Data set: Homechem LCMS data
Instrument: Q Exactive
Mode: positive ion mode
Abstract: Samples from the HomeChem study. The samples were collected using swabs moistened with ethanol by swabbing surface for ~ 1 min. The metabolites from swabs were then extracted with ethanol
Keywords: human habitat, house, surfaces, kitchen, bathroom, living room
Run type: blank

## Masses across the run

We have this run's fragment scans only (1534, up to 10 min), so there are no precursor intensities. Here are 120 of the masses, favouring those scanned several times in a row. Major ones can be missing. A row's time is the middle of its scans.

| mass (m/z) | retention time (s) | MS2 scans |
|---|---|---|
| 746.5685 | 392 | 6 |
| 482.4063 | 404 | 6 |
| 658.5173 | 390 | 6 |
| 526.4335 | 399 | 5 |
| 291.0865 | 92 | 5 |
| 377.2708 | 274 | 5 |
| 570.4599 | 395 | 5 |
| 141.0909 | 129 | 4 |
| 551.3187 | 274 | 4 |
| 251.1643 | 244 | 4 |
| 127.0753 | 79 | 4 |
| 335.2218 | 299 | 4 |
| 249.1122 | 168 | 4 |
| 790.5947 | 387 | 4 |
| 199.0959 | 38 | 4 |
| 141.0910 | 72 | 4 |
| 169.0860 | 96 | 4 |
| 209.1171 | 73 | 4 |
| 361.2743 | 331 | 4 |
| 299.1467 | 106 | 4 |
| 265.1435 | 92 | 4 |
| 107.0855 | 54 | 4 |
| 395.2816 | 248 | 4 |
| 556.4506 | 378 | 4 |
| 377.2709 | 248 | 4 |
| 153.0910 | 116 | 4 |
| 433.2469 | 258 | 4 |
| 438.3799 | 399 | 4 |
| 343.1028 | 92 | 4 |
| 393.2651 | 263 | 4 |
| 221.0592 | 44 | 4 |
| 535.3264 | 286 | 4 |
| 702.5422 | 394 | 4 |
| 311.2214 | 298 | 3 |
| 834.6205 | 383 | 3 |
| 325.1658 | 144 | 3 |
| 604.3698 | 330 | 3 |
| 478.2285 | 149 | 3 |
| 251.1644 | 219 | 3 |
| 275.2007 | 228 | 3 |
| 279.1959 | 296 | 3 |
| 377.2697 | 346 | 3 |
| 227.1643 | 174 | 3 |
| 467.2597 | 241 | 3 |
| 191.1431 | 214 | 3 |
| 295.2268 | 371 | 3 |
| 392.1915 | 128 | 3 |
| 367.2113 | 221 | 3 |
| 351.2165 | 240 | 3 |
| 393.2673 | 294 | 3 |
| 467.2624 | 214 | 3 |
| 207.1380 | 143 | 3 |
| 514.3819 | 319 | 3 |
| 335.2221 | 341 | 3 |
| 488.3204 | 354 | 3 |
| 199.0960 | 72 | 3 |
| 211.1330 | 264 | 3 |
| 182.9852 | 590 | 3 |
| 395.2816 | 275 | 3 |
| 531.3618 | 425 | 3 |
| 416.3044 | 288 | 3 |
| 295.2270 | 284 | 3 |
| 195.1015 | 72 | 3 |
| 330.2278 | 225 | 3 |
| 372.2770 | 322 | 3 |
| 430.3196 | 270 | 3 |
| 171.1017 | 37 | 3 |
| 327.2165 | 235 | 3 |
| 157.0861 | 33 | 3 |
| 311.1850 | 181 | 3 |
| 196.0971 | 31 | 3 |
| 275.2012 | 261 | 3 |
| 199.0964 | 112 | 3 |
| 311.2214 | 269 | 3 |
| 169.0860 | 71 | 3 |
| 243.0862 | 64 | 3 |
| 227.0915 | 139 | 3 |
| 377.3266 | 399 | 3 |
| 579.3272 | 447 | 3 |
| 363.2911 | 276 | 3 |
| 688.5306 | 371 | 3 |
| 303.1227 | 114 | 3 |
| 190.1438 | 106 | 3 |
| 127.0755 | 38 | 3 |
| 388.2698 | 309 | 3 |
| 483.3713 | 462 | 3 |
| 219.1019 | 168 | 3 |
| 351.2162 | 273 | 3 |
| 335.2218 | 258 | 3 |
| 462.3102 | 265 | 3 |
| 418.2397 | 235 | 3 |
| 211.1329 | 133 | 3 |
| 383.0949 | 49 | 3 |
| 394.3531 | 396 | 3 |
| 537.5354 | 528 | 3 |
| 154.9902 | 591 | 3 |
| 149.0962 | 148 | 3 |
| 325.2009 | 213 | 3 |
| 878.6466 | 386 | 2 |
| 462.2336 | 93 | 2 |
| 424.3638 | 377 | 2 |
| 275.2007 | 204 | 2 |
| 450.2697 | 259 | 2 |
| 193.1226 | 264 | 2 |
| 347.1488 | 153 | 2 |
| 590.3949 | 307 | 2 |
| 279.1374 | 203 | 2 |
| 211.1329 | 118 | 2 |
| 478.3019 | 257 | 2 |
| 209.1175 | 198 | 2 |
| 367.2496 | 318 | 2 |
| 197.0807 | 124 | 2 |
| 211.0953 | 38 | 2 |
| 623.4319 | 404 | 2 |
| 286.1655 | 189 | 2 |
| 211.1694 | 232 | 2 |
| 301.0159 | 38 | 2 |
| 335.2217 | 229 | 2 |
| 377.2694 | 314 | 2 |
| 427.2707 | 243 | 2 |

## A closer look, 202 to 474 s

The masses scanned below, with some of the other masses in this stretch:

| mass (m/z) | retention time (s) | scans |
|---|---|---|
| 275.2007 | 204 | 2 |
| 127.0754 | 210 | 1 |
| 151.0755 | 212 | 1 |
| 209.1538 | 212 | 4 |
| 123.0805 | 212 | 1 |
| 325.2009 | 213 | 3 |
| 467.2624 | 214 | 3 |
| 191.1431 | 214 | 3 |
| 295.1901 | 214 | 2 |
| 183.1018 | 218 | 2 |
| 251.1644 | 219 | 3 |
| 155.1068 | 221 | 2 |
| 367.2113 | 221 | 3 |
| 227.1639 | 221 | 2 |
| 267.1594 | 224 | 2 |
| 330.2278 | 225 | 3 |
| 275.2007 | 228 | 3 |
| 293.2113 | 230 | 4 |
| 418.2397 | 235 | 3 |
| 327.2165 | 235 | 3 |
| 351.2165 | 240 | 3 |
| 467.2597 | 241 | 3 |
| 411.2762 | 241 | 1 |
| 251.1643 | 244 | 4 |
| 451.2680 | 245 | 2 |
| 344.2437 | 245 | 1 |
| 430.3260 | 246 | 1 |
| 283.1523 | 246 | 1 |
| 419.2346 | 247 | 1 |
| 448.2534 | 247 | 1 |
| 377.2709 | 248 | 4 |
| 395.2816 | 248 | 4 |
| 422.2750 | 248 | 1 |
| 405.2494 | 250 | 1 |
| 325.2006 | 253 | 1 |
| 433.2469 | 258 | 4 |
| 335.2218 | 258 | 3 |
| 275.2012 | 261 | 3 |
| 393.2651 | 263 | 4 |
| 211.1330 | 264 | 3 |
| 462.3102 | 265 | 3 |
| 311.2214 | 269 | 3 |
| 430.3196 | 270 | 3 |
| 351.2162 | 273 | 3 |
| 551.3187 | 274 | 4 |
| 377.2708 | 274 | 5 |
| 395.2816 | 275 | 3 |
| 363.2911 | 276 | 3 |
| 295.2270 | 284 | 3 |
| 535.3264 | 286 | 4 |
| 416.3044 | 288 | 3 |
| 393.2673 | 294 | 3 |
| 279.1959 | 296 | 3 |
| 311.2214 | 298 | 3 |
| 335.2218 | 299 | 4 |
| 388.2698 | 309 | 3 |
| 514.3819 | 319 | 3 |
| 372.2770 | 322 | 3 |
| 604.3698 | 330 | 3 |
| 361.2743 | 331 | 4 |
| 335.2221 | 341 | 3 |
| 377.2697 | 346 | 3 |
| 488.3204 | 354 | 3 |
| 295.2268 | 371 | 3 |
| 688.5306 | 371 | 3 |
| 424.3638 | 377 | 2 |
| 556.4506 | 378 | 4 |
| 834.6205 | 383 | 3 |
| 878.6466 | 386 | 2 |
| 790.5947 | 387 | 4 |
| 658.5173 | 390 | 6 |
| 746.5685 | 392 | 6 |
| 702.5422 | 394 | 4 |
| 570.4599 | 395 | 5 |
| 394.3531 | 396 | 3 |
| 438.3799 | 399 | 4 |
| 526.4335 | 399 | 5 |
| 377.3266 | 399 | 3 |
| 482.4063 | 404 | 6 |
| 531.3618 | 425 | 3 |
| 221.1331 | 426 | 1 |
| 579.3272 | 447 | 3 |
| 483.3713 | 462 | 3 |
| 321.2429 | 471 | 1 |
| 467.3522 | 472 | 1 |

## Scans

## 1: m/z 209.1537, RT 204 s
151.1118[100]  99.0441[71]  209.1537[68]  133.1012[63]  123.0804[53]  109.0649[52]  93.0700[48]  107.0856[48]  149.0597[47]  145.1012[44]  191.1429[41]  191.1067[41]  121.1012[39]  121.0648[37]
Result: Composition C13H21O2+; not identified further.
Annotated peaks:
209.1537: C13H21O2+ (precursor)
191.1429: C13H19O+ loss of H2O
151.1118: C10H15O+ loss of C3H6O
145.1012: C11H13+
121.0648: C8H9O+ loss of C5H12O
109.0649: C7H9O+ loss of C6H12O
107.0856: C8H11+ loss of C5H10O2
99.0441: C5H7O2+ loss of C8H14
93.0700: C7H9+ loss of C6H12O2

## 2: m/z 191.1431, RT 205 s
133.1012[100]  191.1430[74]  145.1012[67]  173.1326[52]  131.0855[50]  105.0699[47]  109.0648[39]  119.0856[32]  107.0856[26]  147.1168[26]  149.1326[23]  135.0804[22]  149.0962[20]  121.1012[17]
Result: Composition C13H19O+; not identified further.
Annotated peaks:
191.1430: C13H19O+ (precursor)
173.1326: C13H17+ loss of H2O
149.1326: C11H17+ loss of C2H2O
149.0962: C10H13O+ loss of C3H6
147.1168: C11H15+ loss of C2H4O
145.1012: C11H13+ loss of C2H6O
131.0855: C10H11+ loss of C3H8O
119.0856: C9H11+ loss of C4H8O
109.0648: C7H9O+ loss of C6H10
107.0856: C8H11+ loss of C5H8O
105.0699: C8H9+ loss of C5H10O

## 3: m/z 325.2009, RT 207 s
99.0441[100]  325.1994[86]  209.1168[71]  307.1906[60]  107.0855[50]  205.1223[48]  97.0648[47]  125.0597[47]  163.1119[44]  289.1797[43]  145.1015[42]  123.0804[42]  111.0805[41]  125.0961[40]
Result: Tentative composition C18H29O5+.
Annotated peaks:
325.1994: C18H29O5+ (precursor)
307.1906: C18H27O4+ loss of H2O
289.1797: C18H25O3+ loss of 2 H2O
209.1168: C12H17O3+ loss of C6H12O2
205.1223: C13H17O2+ loss of C5H12O3
163.1119: C11H15O+ loss of C7H14O4
145.1015: C11H13+ loss of C7H16O5
125.0597: C7H9O2+
111.0805: C7H11O+
107.0855: C8H11+
99.0441: C5H7O2+
97.0648: C6H9O+

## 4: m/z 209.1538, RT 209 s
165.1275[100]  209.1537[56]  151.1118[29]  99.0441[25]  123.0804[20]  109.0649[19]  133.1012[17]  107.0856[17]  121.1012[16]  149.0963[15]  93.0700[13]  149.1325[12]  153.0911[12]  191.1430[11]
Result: Composition C13H21O2+; not identified further.
Annotated peaks:
209.1537: C13H21O2+ (precursor)
191.1430: C13H19O+ loss of H2O
165.1275: C11H17O+ loss of C2H4O
153.0911: C9H13O2+ loss of C4H8
151.1118: C10H15O+ loss of C3H6O
149.1325: C11H17+ loss of C2H4O2
149.0963: C10H13O+ loss of C3H8O
109.0649: C7H9O+ loss of C6H12O
107.0856: C8H11+ loss of C5H10O2
99.0441: C5H7O2+ loss of C8H14
93.0700: C7H9+ loss of C6H12O2

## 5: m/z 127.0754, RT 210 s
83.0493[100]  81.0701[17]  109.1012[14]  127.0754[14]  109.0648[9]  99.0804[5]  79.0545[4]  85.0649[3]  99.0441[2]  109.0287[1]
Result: Composition C7H11O2+; not identified further.
Annotated peaks:
127.0754: C7H11O2+ (precursor)
109.0648: C7H9O+ loss of H2O
99.0804: C6H11O+ loss of CO
83.0493: C5H7O+ loss of C2H4O
81.0701: C6H9+ loss of CH2O2
79.0545: C6H7+ loss of CH4O2

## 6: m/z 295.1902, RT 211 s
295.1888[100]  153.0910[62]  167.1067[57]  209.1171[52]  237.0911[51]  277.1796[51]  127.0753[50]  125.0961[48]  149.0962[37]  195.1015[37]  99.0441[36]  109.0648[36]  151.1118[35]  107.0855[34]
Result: Composition C17H27O4+; not identified further.
Annotated peaks:
295.1888: C17H27O4+ (precursor)
277.1796: C17H25O3+ loss of H2O
209.1171: C12H17O3+ loss of C5H10O
195.1015: C11H15O3+ loss of C6H12O
167.1067: C10H15O2+ loss of C7H12O2
153.0910: C9H13O2+ loss of C8H14O2
151.1118: C10H15O+ loss of C7H12O3
149.0962: C10H13O+ loss of C7H14O3
127.0753: C7H11O2+ loss of C10H16O2
109.0648: C7H9O+ loss of C10H18O3
107.0855: C8H11+ loss of C9H16O4
99.0441: C5H7O2+ loss of C12H20O2

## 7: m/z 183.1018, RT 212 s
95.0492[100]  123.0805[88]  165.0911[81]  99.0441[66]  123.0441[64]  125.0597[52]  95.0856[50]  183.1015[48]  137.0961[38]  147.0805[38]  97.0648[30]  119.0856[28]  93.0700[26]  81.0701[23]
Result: Composition C10H15O3+; not identified further.
Annotated peaks:
183.1015: C10H15O3+ (precursor)
165.0911: C10H13O2+ loss of H2O
147.0805: C10H11O+ loss of 2 H2O
137.0961: C9H13O+ loss of CH2O2
125.0597: C7H9O2+ loss of C3H6O
123.0441: C7H7O2+ loss of C3H8O
119.0856: C9H11+ loss of CH2O2 + H2O
99.0441: C5H7O2+ loss of C5H8O
97.0648: C6H9O+ loss of C4H6O2
95.0856: C7H11+ loss of C3H4O3
95.0492: C6H7O+ loss of C4H8O2
93.0700: C7H9+ loss of C3H6O3
81.0701: C6H9+ loss of C4H6O3

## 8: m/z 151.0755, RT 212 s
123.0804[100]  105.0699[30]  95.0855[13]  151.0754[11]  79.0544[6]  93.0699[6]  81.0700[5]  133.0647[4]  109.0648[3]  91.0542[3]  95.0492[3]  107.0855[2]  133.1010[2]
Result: Composition C9H11O2+; not identified further.
Annotated peaks:
151.0754: C9H11O2+ (precursor)
133.0647: C9H9O+ loss of H2O
105.0699: C8H9+ loss of CH2O2
95.0855: C7H11+ loss of C2O2
93.0699: C7H9+ loss of C2H2O2
81.0700: C6H9+ loss of C3H2O2
79.0544: C6H7+ loss of C3H4O2

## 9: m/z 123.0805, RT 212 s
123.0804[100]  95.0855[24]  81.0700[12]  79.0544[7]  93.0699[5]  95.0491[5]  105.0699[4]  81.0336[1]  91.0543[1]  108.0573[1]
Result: Composition C8H11O+; not identified further.
Annotated peaks:
105.0699: C8H9+ loss of H2O
95.0855: C7H11+ loss of CO
95.0491: C6H7O+ loss of C2H4
93.0699: C7H9+ loss of CH2O
81.0700: C6H9+ loss of C2H2O
79.0544: C6H7+ loss of C2H4O

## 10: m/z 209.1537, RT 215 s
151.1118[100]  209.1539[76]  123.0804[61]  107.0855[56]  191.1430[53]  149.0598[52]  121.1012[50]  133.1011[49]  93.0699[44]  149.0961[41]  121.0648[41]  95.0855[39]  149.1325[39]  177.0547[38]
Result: Composition C13H21O2+; not identified further.
Annotated peaks:
209.1539: C13H21O2+ (precursor)
191.1430: C13H19O+ loss of H2O
151.1118: C10H15O+ loss of C3H6O
149.1325: C11H17+ loss of C2H4O2
149.0961: C10H13O+ loss of C3H8O
121.0648: C8H9O+ loss of C5H12O
107.0855: C8H11+ loss of C5H10O2
95.0855: C7H11+ loss of C6H10O2
93.0699: C7H9+ loss of C6H12O2

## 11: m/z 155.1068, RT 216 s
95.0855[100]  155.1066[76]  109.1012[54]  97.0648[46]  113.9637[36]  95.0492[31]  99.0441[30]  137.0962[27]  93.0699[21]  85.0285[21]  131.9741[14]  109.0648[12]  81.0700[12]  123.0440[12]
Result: Composition C9H15O2+; not identified further.
Annotated peaks:
155.1066: C9H15O2+ (precursor)
137.0962: C9H13O+ loss of H2O
109.1012: C8H13+ loss of CH2O2
109.0648: C7H9O+ loss of C2H6O
99.0441: C5H7O2+ loss of C4H8
97.0648: C6H9O+ loss of C3H6O
95.0855: C7H11+ loss of C2H4O2
95.0492: C6H7O+ loss of C3H8O
93.0699: C7H9+ loss of C2H6O2
85.0285: C4H5O2+ loss of C5H10
81.0700: C6H9+ loss of C3H6O2

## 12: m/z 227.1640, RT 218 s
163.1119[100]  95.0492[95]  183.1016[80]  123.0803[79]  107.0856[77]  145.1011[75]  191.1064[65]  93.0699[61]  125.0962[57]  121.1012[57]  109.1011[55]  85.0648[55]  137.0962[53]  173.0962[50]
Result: Composition C13H23O3+; not identified further.
Annotated peaks:
183.1016: C10H15O3+ loss of C3H8
163.1119: C11H15O+
145.1011: C11H13+
137.0962: C9H13O+ loss of C4H10O2
109.1011: C8H13+ loss of C5H10O3
107.0856: C8H11+ loss of C5H12O3
95.0492: C6H7O+ loss of C7H16O2
93.0699: C7H9+ loss of C6H14O3
85.0648: C5H9O+ loss of C8H14O2

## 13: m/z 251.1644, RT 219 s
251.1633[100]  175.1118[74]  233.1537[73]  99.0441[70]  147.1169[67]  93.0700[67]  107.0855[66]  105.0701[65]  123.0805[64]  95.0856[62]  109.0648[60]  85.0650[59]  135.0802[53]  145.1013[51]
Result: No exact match. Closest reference: 2-Methyl-6-methylidene-9-propan-2-yl-11-oxatricyclo[6.2.1.01,5]undecan-8-ol, C=C1CC2(O)OC3(CC2C(C)C)C(C)CCC13 ([M+H-H2O]+ 219.1743), shifted by +31.9898 (+O2). That gives C15H23O3+. The scaffold is a hypothesis.
Annotated peaks:
251.1633: C15H23O3+ (precursor)
233.1537: C15H21O2+ loss of H2O
147.1169: C11H15+ loss of C4H8O3
145.1013: C11H13+ loss of C4H10O3
109.0648: C7H9O+ loss of C8H14O2
107.0855: C8H11+ loss of C7H12O3
105.0701: C8H9+ loss of C7H14O3
99.0441: C5H7O2+ loss of C10H16O
95.0856: C7H11+ loss of C8H12O3
93.0700: C7H9+ loss of C8H14O3
85.0650: C5H9O+ loss of C10H14O2

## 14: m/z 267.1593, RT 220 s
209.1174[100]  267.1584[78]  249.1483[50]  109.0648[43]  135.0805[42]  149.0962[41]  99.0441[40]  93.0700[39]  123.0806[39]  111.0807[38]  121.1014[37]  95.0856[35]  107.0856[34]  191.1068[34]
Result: Composition C15H23O4+; not identified further.
Annotated peaks:
267.1584: C15H23O4+ (precursor)
249.1483: C15H21O3+ loss of H2O
209.1174: C12H17O3+ loss of C3H6O
191.1068: C12H15O2+ loss of C3H8O2
149.0962: C10H13O+ loss of C5H10O3
111.0807: C7H11O+ loss of C8H12O3
109.0648: C7H9O+ loss of C8H14O3
107.0856: C8H11+ loss of C7H12O4
99.0441: C5H7O2+ loss of C10H16O2
95.0856: C7H11+ loss of C8H12O4
93.0700: C7H9+ loss of C8H14O4

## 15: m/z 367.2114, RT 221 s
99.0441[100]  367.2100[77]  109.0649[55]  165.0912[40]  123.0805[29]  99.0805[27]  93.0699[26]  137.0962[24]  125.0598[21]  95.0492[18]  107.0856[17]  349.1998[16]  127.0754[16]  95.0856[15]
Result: Tentative composition C20H31O6+.
Annotated peaks:
367.2100: C20H31O6+ (precursor)
349.1998: C20H29O5+ loss of H2O
165.0912: C10H13O2+
137.0962: C9H13O+
127.0754: C7H11O2+
125.0598: C7H9O2+
109.0649: C7H9O+
107.0856: C8H11+
99.0805: C6H11O+
99.0441: C5H7O2+
95.0856: C7H11+
95.0492: C6H7O+
93.0699: C7H9+

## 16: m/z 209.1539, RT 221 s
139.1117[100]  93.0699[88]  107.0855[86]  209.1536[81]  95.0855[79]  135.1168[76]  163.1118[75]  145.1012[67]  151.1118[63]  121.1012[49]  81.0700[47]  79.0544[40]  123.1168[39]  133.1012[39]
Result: Composition C13H21O2+; not identified further.
Annotated peaks:
209.1536: C13H21O2+ (precursor)
163.1118: C11H15O+ loss of C2H6O
151.1118: C10H15O+ loss of C3H6O
145.1012: C11H13+
139.1117: C9H15O+ loss of C4H6O
135.1168: C10H15+ loss of C3H6O2
123.1168: C9H15+ loss of C4H6O2
107.0855: C8H11+ loss of C5H10O2
95.0855: C7H11+ loss of C6H10O2
93.0699: C7H9+ loss of C6H12O2
81.0700: C6H9+ loss of C7H12O2
79.0544: C6H7+ loss of C7H14O2

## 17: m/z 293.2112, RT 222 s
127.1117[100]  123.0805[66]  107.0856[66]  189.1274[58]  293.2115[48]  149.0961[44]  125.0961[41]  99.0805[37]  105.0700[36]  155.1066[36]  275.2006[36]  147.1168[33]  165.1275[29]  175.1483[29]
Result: Composition C18H29O3+; not identified further.
Annotated peaks:
293.2115: C18H29O3+ (precursor)
275.2006: C18H27O2+ loss of H2O
189.1274: C13H17O+ loss of C5H12O2
175.1483: C13H19+ loss of C5H10O3
165.1275: C11H17O+ loss of C7H12O2
155.1066: C9H15O2+ loss of C9H14O
149.0961: C10H13O+ loss of C8H16O2
147.1168: C11H15+ loss of C7H14O3
127.1117: C8H15O+ loss of C10H14O2
107.0856: C8H11+ loss of C10H18O3
105.0700: C8H9+ loss of C10H20O3
99.0805: C6H11O+ loss of C12H18O2

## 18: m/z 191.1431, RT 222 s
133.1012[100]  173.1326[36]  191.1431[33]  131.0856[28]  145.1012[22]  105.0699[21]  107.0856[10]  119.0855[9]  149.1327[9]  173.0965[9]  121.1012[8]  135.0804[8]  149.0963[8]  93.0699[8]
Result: Composition C13H19O+; not identified further.
Annotated peaks:
191.1431: C13H19O+ (precursor)
173.1326: C13H17+ loss of H2O
149.1327: C11H17+ loss of C2H2O
149.0963: C10H13O+ loss of C3H6
145.1012: C11H13+ loss of C2H6O
131.0856: C10H11+ loss of C3H8O
119.0855: C9H11+ loss of C4H8O
107.0856: C8H11+ loss of C5H8O
105.0699: C8H9+ loss of C5H10O
93.0699: C7H9+ loss of C6H10O

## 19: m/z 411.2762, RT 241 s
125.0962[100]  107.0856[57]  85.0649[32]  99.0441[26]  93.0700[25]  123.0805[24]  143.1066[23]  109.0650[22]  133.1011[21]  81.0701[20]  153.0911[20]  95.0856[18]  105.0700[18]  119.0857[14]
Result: Tentative composition C23H39O6+. Another ion of the same compound would help confirm this.
Annotated peaks:
153.0911: C9H13O2+
143.1066: C8H15O2+
119.0857: C9H11+
109.0650: C7H9O+
107.0856: C8H11+
105.0700: C8H9+
99.0441: C5H7O2+
95.0856: C7H11+
93.0700: C7H9+
85.0649: C5H9O+
81.0701: C6H9+

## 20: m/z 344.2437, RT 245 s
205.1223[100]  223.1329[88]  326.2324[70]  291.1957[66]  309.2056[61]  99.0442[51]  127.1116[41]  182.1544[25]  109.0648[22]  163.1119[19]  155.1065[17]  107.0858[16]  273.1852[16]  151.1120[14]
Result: Tentative composition C18H34NO5+.
Annotated peaks:
326.2324: C18H32NO4+ loss of H2O
309.2056: C18H29O4+ loss of H2O + NH3
291.1957: C18H27O3+ loss of 2 H2O + NH3
273.1852: C18H25O2+
182.1544: C11H20NO+ loss of C7H14O4
163.1119: C11H15O+
155.1065: C9H15O2+ loss of C9H19NO3
151.1120: C10H15O+ loss of C8H19NO4
127.1116: C8H15O+
109.0648: C7H9O+
107.0858: C8H11+
99.0442: C5H7O2+

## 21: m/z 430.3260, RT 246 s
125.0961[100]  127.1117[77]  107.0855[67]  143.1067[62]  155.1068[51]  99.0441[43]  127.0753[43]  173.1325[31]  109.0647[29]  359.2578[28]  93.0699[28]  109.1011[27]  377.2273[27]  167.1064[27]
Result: Low-mass fragments fit 173.1325 C13H17+, 155.1068 C9H15O2+, 143.1067 C8H15O2+, 127.1117 C8H15O+, 127.0753 C7H11O2+, 109.1011 C8H13+, 109.0647 C7H9O+, 107.0855 C8H11+, 99.0441 C5H7O2+, 93.0699 C7H9+. No formula scored well. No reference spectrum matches.

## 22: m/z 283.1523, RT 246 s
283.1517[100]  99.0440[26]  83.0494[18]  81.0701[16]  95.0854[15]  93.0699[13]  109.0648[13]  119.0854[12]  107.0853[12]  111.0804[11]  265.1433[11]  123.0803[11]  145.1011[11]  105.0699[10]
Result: Tentative composition C13H24NaO5+. Another ion of the same compound would help confirm this.
Annotated peaks:
283.1517: C13H24NaO5+ (precursor)
145.1011: C11H13+
119.0854: C9H11+
111.0804: C7H11O+ loss of C6H13NaO4
109.0648: C7H9O+
107.0853: C8H11+
105.0699: C8H9+
99.0440: C5H7O2+ loss of C8H17NaO3
95.0854: C7H11+ loss of C6H13NaO5
93.0699: C7H9+
83.0494: C5H7O+
81.0701: C6H9+

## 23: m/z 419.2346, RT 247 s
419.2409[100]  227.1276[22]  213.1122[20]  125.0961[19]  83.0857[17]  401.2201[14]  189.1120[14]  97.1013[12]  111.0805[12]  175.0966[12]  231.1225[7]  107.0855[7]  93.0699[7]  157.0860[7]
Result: Low-mass fragments fit 157.0860 C8H13O3+, 111.0805 C7H11O+, 107.0855 C8H11+, 97.1013 C7H13+, 93.0699 C7H9+, 83.0857 C6H11+. Tentative formulas, best first: C24H36O4P+, score 0.45. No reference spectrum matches.

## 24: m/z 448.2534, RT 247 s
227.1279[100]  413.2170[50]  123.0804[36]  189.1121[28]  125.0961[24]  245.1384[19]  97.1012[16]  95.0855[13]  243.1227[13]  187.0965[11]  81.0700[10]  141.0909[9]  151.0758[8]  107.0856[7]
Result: Tentative composition C21H38NO9+.
Annotated peaks:
413.2170: C21H33O8+ loss of H2O + NH3
245.1384: C12H21O5+
243.1227: C12H19O5+
227.1279: C12H19O4+
189.1121: C9H17O4+
187.0965: C9H15O4+
151.0758: C9H11O2+
141.0909: C8H13O2+
107.0856: C8H11+
97.1012: C7H13+
95.0855: C7H11+
81.0700: C6H9+

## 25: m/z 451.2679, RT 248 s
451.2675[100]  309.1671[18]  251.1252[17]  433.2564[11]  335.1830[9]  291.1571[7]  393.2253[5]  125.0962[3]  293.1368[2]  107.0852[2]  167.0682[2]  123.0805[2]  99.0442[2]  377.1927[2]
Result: Precursor loses H2O to 433.2564. Low-mass fragments fit 107.0852 C8H11+, 99.0442 C5H7O2+. Tentative formulas, best first: C23H40NaO7+, score 0.48. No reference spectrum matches.

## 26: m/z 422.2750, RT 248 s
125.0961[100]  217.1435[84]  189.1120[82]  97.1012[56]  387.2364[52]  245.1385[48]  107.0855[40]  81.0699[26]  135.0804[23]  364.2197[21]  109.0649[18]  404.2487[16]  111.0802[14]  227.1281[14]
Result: Tentative formulas, best first: C20H40NO8+, score 0.76. If C20H40NO8+: fragment formulas: 387.2364 C20H35O7+, 245.1385 C12H21O5+, 227.1281 C12H19O4+, 217.1435 C11H21O4+, 189.1120 C9H17O4+, 111.0802 C7H11O+, 109.0649 C7H9O+, 107.0855 C8H11+, 97.1012 C7H13+, 81.0699 C6H9+. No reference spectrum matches.

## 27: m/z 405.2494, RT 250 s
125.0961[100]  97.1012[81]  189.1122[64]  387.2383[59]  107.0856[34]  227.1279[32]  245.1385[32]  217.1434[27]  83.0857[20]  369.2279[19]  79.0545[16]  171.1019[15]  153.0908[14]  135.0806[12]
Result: Tentative composition C20H37O8+.
Annotated peaks:
387.2383: C20H35O7+ loss of H2O
369.2279: C20H33O6+ loss of 2 H2O
245.1385: C12H21O5+ loss of C8H16O3
227.1279: C12H19O4+ loss of C8H18O4
217.1434: C11H21O4+ loss of C9H16O4
189.1122: C9H17O4+
171.1019: C9H15O3+
153.0908: C9H13O2+
107.0856: C8H11+
97.1012: C7H13+
83.0857: C6H11+
79.0545: C6H7+

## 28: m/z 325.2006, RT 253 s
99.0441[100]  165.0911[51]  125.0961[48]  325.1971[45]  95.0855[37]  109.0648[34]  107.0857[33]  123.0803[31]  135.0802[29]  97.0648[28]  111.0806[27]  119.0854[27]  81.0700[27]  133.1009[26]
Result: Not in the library, but it fragments like 3-[4-methyl-1-(2-methylpropanoyl)-3-oxocyclohexyl]butanoic acid (CC(C)C(=O)C1(C(C)CC(=O)O)CCC(C)C(=O)C1) offset by +56.0262 = +C3H4O. Formula C18H28O5, [M+H]+. The formula is firmer than the structure.
Annotated peaks:
165.0911: C10H13O2+ loss of C8H16O3
119.0854: C9H11+
111.0806: C7H11O+
109.0648: C7H9O+
107.0857: C8H11+
99.0441: C5H7O2+
97.0648: C6H9O+
95.0855: C7H11+
81.0700: C6H9+

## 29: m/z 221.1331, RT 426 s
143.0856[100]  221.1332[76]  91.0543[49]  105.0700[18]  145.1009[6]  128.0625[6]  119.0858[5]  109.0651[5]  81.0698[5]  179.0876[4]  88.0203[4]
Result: Composition C17H17+; not identified further.
Annotated peaks:
221.1332: C17H17+ (precursor)
145.1009: C11H13+ loss of C6H4
143.0856: C11H11+ loss of C6H6
119.0858: C9H11+ loss of C8H6
105.0700: C8H9+ loss of C9H8
91.0543: C7H7+ loss of C10H10
81.0698: C6H9+ loss of C11H8

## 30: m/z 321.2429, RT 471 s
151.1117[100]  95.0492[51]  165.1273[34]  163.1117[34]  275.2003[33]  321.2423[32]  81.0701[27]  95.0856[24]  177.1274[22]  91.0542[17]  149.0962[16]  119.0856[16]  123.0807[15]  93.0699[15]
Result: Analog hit: 8-[3-oxo-2-[(E)-pent-2-enyl]cyclopenten-1-yl]octanoic acid | CCC=CCC1=C(CCCCCCCC(=O)O)CCC1=O | [M+H]+ | delta +28.0313 | +C2H4. Formula C20H32O3, [M+H]+. The scaffold is a hypothesis.
Annotated peaks:
321.2423: C20H33O3+ (precursor)
275.2003: C18H27O2+ loss of C2H6O
177.1274: C12H17O+ loss of C8H16O2
165.1273: C11H17O+ loss of C9H16O2
163.1117: C11H15O+ loss of C9H18O2
151.1117: C10H15O+ loss of C10H18O2
149.0962: C10H13O+ loss of C10H20O2
119.0856: C9H11+
95.0856: C7H11+
95.0492: C6H7O+
93.0699: C7H9+
91.0542: C7H7+
81.0701: C6H9+

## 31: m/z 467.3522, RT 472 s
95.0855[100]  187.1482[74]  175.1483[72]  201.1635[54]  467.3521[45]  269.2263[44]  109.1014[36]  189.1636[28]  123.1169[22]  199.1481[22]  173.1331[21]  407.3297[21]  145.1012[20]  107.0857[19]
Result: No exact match. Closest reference: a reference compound, CC(=CCCC(C)C1CCC2(C)C3=CCC4C(C)(C)C(=O)CCC4(C)C3CCC12C)C(=O)O ([M+H-H2O]+ 437.3414), shifted by +30.0106 (+CH2O). Ion formula C31H47O3+. The formula is firmer than the structure.
Annotated peaks:
467.3521: C31H47O3+ (precursor)
201.1635: C15H21+
189.1636: C14H21+
187.1482: C14H19+
175.1483: C13H19+
173.1331: C13H17+
145.1012: C11H13+
123.1169: C9H15+
109.1014: C8H13+
107.0857: C8H11+
95.0855: C7H11+

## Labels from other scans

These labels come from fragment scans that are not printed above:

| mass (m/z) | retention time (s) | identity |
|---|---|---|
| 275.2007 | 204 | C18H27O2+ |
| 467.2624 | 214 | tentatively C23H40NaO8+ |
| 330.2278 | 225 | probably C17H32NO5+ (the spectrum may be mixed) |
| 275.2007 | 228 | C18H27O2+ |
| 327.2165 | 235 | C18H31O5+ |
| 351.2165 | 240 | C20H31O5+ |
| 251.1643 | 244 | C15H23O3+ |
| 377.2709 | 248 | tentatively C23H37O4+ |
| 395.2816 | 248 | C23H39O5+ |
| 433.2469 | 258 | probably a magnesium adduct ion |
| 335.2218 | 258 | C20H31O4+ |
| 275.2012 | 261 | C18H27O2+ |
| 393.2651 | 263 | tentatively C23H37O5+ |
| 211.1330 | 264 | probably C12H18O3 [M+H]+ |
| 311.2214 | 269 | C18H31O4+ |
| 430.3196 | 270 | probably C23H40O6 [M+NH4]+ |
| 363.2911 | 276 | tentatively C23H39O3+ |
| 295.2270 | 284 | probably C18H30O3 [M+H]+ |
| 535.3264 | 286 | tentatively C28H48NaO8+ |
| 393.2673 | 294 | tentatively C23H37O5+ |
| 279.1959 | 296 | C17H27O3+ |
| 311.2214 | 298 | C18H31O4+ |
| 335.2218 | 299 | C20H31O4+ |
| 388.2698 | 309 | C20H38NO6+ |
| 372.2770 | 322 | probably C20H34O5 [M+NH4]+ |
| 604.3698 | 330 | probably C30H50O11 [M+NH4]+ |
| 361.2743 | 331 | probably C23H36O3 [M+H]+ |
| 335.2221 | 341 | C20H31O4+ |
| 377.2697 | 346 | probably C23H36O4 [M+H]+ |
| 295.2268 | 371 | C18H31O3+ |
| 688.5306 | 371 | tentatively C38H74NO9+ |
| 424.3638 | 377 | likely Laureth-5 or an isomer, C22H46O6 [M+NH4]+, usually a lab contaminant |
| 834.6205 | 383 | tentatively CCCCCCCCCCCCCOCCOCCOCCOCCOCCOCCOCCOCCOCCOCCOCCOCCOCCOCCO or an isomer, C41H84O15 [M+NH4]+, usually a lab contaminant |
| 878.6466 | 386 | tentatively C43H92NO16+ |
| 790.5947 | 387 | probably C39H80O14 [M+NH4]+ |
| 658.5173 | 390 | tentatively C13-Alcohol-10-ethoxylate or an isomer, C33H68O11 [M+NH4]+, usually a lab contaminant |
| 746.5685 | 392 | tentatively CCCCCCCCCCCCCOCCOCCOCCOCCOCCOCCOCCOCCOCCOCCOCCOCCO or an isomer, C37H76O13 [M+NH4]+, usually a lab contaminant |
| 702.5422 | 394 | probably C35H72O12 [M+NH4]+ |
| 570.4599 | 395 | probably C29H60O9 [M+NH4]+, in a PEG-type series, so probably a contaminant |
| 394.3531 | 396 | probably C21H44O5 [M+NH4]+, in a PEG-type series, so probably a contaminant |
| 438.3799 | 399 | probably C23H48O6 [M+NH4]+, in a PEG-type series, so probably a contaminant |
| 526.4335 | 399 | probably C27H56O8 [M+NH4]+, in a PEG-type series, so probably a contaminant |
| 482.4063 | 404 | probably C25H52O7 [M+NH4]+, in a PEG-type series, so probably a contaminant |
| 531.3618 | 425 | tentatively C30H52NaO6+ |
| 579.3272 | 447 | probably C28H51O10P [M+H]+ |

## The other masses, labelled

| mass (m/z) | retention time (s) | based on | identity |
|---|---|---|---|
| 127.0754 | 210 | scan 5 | C7H11O2+ |
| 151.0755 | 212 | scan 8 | C9H11O2+ |
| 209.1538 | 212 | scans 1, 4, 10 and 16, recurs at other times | C13H21O2+ (perhaps background, or a peak's tail) |
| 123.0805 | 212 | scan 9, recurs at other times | C8H11O+ (perhaps background, or a peak's tail) |
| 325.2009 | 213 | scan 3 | tentatively C18H29O5+ |
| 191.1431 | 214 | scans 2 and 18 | C13H19O+ |
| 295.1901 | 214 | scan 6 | C17H27O4+ |
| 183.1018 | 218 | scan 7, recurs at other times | C10H15O3+ (perhaps background, or a peak's tail) |
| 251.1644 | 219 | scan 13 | C15H23O3+ |
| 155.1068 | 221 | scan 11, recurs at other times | C9H15O2+ (perhaps background, or a peak's tail) |
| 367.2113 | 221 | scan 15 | tentatively C20H31O6+ |
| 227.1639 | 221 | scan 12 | C13H23O3+ |
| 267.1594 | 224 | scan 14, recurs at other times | C15H23O4+ (perhaps background, or a peak's tail) |
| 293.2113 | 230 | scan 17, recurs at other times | C18H29O3+ (perhaps background, or a peak's tail) |
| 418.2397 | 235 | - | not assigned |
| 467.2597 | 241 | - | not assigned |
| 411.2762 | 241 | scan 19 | tentatively C23H39O6+ |
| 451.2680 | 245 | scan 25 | not assigned |
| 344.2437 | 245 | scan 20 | tentatively C18H34NO5+ |
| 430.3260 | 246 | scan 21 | not assigned |
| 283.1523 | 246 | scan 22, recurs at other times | tentatively C13H24NaO5+ (perhaps background, or a peak's tail) |
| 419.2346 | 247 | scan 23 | not assigned |
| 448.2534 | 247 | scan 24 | tentatively C21H38NO9+ |
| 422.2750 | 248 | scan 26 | not assigned |
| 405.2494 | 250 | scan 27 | tentatively C20H37O8+ |
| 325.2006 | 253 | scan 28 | probably C18H28O5 [M+H]+ |
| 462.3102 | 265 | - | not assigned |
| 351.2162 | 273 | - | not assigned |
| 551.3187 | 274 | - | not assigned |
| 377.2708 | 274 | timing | probably [M+H-2H2O]+ of the molecule that gives 430.3196 (C23H40O6) |
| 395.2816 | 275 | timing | probably [M+H-H2O]+ of the molecule that gives 430.3196 (C23H40O6) |
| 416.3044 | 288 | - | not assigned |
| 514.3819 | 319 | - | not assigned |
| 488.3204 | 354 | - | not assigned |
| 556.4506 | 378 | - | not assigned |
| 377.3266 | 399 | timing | probably [M+H]+ of the molecule that gives 394.3531 (C21H44O5), in a PEG-type series, so probably a contaminant |
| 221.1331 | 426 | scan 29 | C17H17+ |
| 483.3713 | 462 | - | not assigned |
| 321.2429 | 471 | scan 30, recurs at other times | probably C20H32O3 [M+H]+ (perhaps background, or a peak's tail) |
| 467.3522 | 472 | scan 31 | C31H47O3+ |

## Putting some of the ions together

- At 270 s, 3 masses probably come from one molecule, C23H40O6: 430.3196 [M+NH4]+, 395.2816 [M+H-H2O]+ and 377.2708 [M+H-2H2O]+.
- At 396 s, 2 masses probably come from one molecule, C21H44O5, in a PEG-type series, so probably a contaminant: 394.3531 [M+NH4]+ and 377.3266 [M+H]+.